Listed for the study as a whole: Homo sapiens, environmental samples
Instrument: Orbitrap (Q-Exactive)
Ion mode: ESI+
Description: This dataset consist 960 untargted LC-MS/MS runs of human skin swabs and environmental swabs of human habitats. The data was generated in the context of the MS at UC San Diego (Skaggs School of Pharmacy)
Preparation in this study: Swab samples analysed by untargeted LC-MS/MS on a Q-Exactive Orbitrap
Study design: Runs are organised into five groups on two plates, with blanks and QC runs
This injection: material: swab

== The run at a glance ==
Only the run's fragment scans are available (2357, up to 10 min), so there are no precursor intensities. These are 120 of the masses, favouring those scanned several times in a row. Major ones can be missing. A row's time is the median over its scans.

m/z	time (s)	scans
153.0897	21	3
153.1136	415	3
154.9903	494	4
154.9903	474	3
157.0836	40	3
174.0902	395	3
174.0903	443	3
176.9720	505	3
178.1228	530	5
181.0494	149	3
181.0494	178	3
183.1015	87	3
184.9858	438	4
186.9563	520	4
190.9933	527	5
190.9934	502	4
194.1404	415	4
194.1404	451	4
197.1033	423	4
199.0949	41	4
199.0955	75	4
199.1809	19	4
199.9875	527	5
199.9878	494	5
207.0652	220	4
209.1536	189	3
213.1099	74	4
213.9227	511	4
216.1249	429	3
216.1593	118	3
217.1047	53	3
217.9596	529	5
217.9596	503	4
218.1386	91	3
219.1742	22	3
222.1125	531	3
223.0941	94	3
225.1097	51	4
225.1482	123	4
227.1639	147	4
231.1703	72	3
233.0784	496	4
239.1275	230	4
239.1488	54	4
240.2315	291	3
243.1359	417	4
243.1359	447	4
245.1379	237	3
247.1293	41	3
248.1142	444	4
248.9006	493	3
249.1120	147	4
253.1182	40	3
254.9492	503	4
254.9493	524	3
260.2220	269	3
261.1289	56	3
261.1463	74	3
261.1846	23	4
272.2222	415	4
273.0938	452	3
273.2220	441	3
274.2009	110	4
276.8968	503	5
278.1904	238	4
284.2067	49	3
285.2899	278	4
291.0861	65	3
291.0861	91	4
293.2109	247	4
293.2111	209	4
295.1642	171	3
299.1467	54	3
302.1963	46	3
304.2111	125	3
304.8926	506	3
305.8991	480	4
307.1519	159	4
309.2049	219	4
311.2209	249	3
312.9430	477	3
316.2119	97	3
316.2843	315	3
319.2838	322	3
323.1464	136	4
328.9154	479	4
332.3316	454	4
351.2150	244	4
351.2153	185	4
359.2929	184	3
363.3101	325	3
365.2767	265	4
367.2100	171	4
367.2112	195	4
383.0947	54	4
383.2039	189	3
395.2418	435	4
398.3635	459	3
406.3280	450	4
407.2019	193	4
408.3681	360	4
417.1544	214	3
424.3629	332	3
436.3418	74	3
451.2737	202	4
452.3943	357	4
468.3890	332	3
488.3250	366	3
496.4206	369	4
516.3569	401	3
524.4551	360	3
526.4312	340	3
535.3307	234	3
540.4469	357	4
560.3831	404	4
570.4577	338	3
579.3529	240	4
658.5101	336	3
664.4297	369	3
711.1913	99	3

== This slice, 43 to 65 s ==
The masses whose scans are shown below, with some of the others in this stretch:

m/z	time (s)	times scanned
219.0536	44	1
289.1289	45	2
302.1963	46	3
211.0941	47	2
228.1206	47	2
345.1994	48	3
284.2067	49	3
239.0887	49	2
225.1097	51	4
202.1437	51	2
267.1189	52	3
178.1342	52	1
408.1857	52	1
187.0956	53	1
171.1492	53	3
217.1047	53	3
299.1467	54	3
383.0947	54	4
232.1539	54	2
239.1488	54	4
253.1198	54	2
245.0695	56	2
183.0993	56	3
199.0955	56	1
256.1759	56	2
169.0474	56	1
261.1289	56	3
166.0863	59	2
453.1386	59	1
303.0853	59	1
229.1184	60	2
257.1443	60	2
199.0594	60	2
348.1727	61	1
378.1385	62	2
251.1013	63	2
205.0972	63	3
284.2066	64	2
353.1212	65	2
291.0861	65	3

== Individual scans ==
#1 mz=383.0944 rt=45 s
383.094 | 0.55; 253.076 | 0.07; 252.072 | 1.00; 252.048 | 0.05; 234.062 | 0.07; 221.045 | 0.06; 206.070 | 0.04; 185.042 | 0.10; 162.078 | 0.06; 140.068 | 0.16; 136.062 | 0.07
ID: Best ion formula, uncertain: C15H20NaO10+. Much of the strong signal is not assigned to this ion.

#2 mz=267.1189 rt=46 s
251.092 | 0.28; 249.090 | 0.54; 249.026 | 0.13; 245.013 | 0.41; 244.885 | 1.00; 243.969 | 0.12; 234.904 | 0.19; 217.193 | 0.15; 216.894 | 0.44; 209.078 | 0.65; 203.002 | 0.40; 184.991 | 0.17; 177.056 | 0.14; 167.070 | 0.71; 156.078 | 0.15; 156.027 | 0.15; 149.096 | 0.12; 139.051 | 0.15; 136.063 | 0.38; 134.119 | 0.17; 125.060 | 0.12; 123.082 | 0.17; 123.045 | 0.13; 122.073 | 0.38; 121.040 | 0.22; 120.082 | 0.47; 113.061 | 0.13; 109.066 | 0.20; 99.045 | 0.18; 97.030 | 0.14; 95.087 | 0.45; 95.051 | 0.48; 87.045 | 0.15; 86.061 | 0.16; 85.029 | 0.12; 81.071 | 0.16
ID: By mass alone: 125.060 C7H9O2+, 109.066 C7H9O+.

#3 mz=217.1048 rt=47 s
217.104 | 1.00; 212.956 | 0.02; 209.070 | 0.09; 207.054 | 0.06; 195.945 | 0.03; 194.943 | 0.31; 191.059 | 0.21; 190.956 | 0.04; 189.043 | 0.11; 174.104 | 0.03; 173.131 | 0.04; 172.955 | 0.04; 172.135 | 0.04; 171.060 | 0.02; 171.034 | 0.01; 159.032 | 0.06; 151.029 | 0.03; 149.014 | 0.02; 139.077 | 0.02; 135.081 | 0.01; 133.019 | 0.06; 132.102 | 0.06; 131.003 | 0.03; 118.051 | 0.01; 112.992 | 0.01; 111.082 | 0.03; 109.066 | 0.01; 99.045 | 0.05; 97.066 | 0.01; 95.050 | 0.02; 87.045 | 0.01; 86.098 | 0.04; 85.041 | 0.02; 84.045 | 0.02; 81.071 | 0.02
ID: Reads as inorganic or metal-containing ion. This scan alone may not settle the call.

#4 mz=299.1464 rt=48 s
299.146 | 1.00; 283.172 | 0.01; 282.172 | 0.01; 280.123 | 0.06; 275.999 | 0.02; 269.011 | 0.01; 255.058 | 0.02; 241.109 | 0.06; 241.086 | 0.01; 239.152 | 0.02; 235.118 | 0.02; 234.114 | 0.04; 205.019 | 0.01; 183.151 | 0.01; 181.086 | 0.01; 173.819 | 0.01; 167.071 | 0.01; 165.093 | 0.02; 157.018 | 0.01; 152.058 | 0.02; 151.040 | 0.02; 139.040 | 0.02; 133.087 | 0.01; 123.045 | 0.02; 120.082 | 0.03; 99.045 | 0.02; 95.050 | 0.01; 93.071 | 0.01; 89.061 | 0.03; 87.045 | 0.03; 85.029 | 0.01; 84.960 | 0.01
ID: By mass alone: 133.087 C6H13O3+.

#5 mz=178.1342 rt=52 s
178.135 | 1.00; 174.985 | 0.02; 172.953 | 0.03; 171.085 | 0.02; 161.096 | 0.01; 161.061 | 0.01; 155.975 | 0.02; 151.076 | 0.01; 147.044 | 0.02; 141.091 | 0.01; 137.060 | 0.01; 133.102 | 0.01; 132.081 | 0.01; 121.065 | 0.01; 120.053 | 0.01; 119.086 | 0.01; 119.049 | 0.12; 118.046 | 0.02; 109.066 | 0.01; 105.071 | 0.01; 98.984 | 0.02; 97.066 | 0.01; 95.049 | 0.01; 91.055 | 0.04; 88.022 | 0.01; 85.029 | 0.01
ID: Best ion formula, uncertain: C10H16N3+. This spectrum alone may not be enough to confirm it.

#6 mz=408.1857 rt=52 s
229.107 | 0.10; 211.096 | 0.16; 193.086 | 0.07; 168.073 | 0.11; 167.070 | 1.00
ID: Tentatively COc1cc(CC(O)CO)cc(OC)c1OC1OC(CO)C(O)C(O)C1O or a related isomer (C17H26O10, [M+NH4]+).
Peaks:
- m/z 229.107 C11H17O5+
- m/z 211.096 C11H15O4+
- m/z 193.086 C11H13O3+
- m/z 167.070 C9H11O3+

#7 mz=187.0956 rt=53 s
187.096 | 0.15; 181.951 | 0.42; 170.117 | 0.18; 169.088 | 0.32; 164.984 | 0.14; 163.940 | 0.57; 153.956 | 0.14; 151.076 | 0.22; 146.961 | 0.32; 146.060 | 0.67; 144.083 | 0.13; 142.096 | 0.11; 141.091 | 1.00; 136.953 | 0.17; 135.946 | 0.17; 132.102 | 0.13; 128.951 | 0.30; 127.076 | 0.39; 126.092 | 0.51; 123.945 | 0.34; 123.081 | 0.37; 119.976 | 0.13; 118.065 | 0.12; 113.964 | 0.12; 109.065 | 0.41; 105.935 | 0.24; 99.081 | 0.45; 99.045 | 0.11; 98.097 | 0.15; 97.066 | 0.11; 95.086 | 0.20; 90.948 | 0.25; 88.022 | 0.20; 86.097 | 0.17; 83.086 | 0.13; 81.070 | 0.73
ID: Neutral losses: 2 H2O to 151.076, CH2O2 to 141.091, C2H4O2 to 127.076, CH2O2 + H2O to 123.081. By mass alone: 141.091 C8H13O2+, 127.076 C7H11O2+, 126.092 C7H12NO+, 123.081 C8H11O+, 118.065 C8H8N+, 109.065 C7H9O+, 99.081 C6H11O+, 95.086 C7H11+, 83.086 C6H11+, 81.070 C6H9+.

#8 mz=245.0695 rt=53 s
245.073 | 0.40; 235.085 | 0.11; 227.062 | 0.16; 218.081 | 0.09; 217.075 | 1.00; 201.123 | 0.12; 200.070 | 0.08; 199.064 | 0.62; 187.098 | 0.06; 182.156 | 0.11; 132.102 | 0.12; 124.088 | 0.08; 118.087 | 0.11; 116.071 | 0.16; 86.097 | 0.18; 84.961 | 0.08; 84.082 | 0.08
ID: Reads as metal adduct ion. This scan alone may not settle the call.

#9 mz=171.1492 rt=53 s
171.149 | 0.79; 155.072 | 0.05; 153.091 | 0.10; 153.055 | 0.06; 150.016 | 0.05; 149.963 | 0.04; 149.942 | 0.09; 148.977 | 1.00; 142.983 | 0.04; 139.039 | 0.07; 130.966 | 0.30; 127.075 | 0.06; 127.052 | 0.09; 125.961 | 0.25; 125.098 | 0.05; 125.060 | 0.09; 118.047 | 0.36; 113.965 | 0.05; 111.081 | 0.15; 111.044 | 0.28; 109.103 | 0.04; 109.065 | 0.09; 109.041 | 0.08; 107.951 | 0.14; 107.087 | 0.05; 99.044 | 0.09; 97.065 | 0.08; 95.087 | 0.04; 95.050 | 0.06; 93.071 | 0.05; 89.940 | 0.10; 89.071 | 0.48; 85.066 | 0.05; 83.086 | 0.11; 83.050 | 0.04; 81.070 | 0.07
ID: Best ion formula, uncertain: C9H19N2O+. Much of the strong signal is not assigned to this ion.

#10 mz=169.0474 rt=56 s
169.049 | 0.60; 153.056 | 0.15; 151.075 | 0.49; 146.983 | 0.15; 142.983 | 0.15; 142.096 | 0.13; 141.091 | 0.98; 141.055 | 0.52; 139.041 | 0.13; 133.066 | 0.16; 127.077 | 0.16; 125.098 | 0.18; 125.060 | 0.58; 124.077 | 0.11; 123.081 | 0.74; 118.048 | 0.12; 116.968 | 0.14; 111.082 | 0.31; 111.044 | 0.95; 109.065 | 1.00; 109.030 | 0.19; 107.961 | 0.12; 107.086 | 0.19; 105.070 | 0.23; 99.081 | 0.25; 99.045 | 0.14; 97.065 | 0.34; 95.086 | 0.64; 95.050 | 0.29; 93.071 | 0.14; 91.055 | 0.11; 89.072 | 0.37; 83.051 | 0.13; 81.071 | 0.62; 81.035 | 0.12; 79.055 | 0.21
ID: Best ion formula, uncertain: C6H10NaO4+. This scan alone may not settle the call. Much of the strong signal is not assigned to this ion.

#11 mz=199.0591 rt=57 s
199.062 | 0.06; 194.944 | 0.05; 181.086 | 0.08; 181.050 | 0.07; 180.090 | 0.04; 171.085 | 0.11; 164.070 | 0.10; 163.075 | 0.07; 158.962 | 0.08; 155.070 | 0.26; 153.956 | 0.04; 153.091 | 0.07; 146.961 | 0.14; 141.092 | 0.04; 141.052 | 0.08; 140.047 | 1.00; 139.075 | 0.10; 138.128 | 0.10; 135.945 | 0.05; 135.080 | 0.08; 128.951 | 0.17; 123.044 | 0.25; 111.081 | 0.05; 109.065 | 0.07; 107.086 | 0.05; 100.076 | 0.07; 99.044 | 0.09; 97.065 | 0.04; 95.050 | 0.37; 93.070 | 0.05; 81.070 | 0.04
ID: Tentatively Syringic acid, COc1cc(C(=O)O)cc(OC)c1O or a related isomer (C9H10O5, [M+H]+). Class: Benzene and substituted derivatives.
Candidates for C9H10O5 [M+H]+, with the chance of each:
- Syringic acid, COc1cc(C(=O)O)cc(OC)c1O, p=33%
- 3-Hydroxy-4,5-dimethoxybenzoic acid, COc1cc(C(=O)O)cc(O)c1OC, p=16%
- other, p=51%
Peaks:
- m/z 199.062 precursor
- m/z 181.050 C9H9O4+
- m/z 155.070 C8H11O3+
- m/z 140.047 C7H8O3+•
- m/z 123.044 C7H7O2+
- m/z 111.081 C7H11O+
- m/z 109.065 C7H9O+
- m/z 99.044 C5H7O2+
- m/z 97.065 C6H9O+
- m/z 95.050 C6H7O+
- m/z 93.070 C7H9+
- m/z 81.070 C6H9+

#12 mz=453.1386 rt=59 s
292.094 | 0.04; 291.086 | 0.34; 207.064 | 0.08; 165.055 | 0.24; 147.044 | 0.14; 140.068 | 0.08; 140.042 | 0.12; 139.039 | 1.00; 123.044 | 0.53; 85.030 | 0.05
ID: Tentatively Catechin 7-O-glucopyranoside, OCC1OC(Oc2cc(O)c3c(c2)OC(c2ccc(O)c(O)c2)C(O)C3)C(O)C(O)C1O or a related isomer (C21H24O11, [M+H]+). Class: Flavonoids.
Peaks:
- m/z 291.086 C15H15O6+
- m/z 165.055 C9H9O3+
- m/z 147.044 C9H7O2+
- m/z 139.039 C7H7O3+
- m/z 123.044 C7H7O2+

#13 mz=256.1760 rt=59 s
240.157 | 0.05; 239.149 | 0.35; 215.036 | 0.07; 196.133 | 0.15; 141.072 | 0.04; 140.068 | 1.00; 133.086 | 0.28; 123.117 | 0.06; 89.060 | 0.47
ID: Best ion formula, uncertain: C10H26NO6+. Another ion of the same compound would help confirm this. Much of the strong signal is not assigned to this ion.

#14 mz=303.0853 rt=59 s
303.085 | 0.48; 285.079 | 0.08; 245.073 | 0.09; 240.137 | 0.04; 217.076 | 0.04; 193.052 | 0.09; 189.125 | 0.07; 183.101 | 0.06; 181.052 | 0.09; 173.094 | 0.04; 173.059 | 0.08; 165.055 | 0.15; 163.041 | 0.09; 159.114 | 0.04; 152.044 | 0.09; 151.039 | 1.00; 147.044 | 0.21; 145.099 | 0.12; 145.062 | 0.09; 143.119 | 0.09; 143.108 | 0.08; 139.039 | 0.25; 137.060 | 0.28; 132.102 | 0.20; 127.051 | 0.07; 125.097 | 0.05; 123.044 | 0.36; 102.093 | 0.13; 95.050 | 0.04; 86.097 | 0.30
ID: By mass alone: 139.039 C7H7O3+, 132.102 C6H14NO2+, 123.044 C7H7O2+, 86.097 C5H12N+.

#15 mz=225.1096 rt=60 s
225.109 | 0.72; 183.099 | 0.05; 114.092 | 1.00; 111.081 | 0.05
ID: Best ion formula, uncertain: C10H18NaO4+. This scan alone may not settle the call. Much of the strong signal is not assigned to this ion.

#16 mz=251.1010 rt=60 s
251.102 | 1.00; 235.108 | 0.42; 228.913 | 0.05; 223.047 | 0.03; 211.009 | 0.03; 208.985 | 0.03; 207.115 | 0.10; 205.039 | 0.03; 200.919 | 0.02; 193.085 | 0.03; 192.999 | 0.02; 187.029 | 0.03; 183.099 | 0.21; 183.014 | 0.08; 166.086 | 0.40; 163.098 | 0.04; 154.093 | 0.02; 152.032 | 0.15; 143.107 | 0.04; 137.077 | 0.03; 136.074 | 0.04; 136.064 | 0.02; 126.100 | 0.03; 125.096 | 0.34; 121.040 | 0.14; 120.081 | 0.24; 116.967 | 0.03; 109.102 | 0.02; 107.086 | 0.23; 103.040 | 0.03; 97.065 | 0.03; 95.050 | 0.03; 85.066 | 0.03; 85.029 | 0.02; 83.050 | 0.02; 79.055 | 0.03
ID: Best ion formula, uncertain: C10H16N2NaO4+. This scan alone may not settle the call.
Candidates for C10H16N2O4 [M+Na]+, with the chance of each:
- 3-(3,6-dioxo-5-propan-2-ylpiperazin-2-yl)propanoic acid, CC(C)C1NC(=O)C(CCC(=O)O)NC1=O, p=23%
- other, p=77%
Peaks:
- m/z 251.102 precursor
- m/z 183.099 C8H16NaO3+
- m/z 166.086 C9H12NO2+
- m/z 152.032 C5H7NNaO3+
- m/z 143.107 C8H15O2+
- m/z 136.074 C6H11NNaO+
- m/z 125.096 C8H13O+
- m/z 121.040 C6H5N2O+
- m/z 120.081 C8H10N+
- m/z 109.102 C8H13+
- m/z 107.086 C8H11+
- m/z 103.040 C4H7O3+
- m/z 97.065 C6H9O+
- m/z 95.050 C6H7O+
- m/z 85.066 C5H9O+
- m/z 85.029 C4H5O2+
- m/z 83.050 C5H7O+
- m/z 79.055 C6H7+

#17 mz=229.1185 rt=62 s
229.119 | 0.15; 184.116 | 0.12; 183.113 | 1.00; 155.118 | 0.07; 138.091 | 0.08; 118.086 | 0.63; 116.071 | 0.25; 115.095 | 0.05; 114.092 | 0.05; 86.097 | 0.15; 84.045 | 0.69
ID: [M+H]+ of C10H16N2O4. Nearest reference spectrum Pyroglutamylvaline, CC(C)C(NC(=O)C1CCC(=O)N1)C(=O)O; the fit is partial, so an isomer is as likely. Belongs to Organic acids and derivatives > Carboxylic acids and derivatives.
Peaks:
- m/z 229.119 precursor
- m/z 183.113 C9H15N2O2+
- m/z 155.118 C8H15N2O+
- m/z 138.091 C8H12NO+
- m/z 118.086 C5H12NO2+
- m/z 116.071 C5H10NO2+
- m/z 86.097 C5H12N+
- m/z 84.045 C4H6NO+

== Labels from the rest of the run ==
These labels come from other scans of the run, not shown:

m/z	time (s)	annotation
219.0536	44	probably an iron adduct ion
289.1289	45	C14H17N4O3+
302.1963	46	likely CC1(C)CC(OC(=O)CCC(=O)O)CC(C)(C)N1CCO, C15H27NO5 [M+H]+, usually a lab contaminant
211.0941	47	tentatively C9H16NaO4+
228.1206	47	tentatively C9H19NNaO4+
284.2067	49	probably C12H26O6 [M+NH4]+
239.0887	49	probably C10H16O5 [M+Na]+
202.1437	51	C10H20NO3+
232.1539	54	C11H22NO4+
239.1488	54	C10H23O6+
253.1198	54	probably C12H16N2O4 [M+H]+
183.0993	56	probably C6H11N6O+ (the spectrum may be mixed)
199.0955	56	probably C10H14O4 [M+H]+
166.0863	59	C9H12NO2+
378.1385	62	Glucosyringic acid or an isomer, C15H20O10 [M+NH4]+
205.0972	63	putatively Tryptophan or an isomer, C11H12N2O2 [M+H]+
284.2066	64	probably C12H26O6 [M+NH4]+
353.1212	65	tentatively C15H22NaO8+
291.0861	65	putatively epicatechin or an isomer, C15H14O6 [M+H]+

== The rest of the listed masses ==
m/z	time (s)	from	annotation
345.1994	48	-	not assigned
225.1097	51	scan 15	tentatively C10H18NaO4+ (the spectrum may be mixed)
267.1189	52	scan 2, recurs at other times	not assigned (perhaps background, or a peak's tail)
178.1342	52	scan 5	tentatively C10H16N3+
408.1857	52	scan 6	tentatively COc1cc(CC(O)CO)cc(OC)c1OC1OC(CO)C(O)C(O)C1O or an isomer, C17H26O10 [M+NH4]+
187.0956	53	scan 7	not assigned
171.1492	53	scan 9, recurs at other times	tentatively C9H19N2O+ (the spectrum may be mixed) (perhaps background, or a peak's tail)
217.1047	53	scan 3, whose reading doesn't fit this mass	not assigned
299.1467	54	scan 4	not assigned
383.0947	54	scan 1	tentatively C15H20NaO10+ (the spectrum may be mixed)
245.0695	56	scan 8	probably a metal adduct ion
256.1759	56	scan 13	tentatively C10H26NO6+ (the spectrum may be mixed)
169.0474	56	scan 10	tentatively C6H10NaO4+ (the spectrum may be mixed)
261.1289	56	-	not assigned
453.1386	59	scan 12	tentatively Catechin 7-O-glucopyranoside or an isomer, C21H24O11 [M+H]+
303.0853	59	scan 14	not assigned
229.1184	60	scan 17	tentatively Pyroglutamylvaline or an isomer, C10H16N2O4 [M+H]+
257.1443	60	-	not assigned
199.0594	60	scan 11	tentatively Syringic acid or an isomer, C9H10O5 [M+H]+
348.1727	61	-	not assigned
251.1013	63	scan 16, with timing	probably [M+Na]+ of the molecule that gives 229.1184 (tentatively Pyroglutamylvaline or an isomer)

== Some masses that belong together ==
- At 60 s, 2 masses probably come from one molecule, tentatively Pyroglutamylvaline or an isomer (C10H16N2O4): 229.1184 [M+H]+ and 251.1013 [M+Na]+.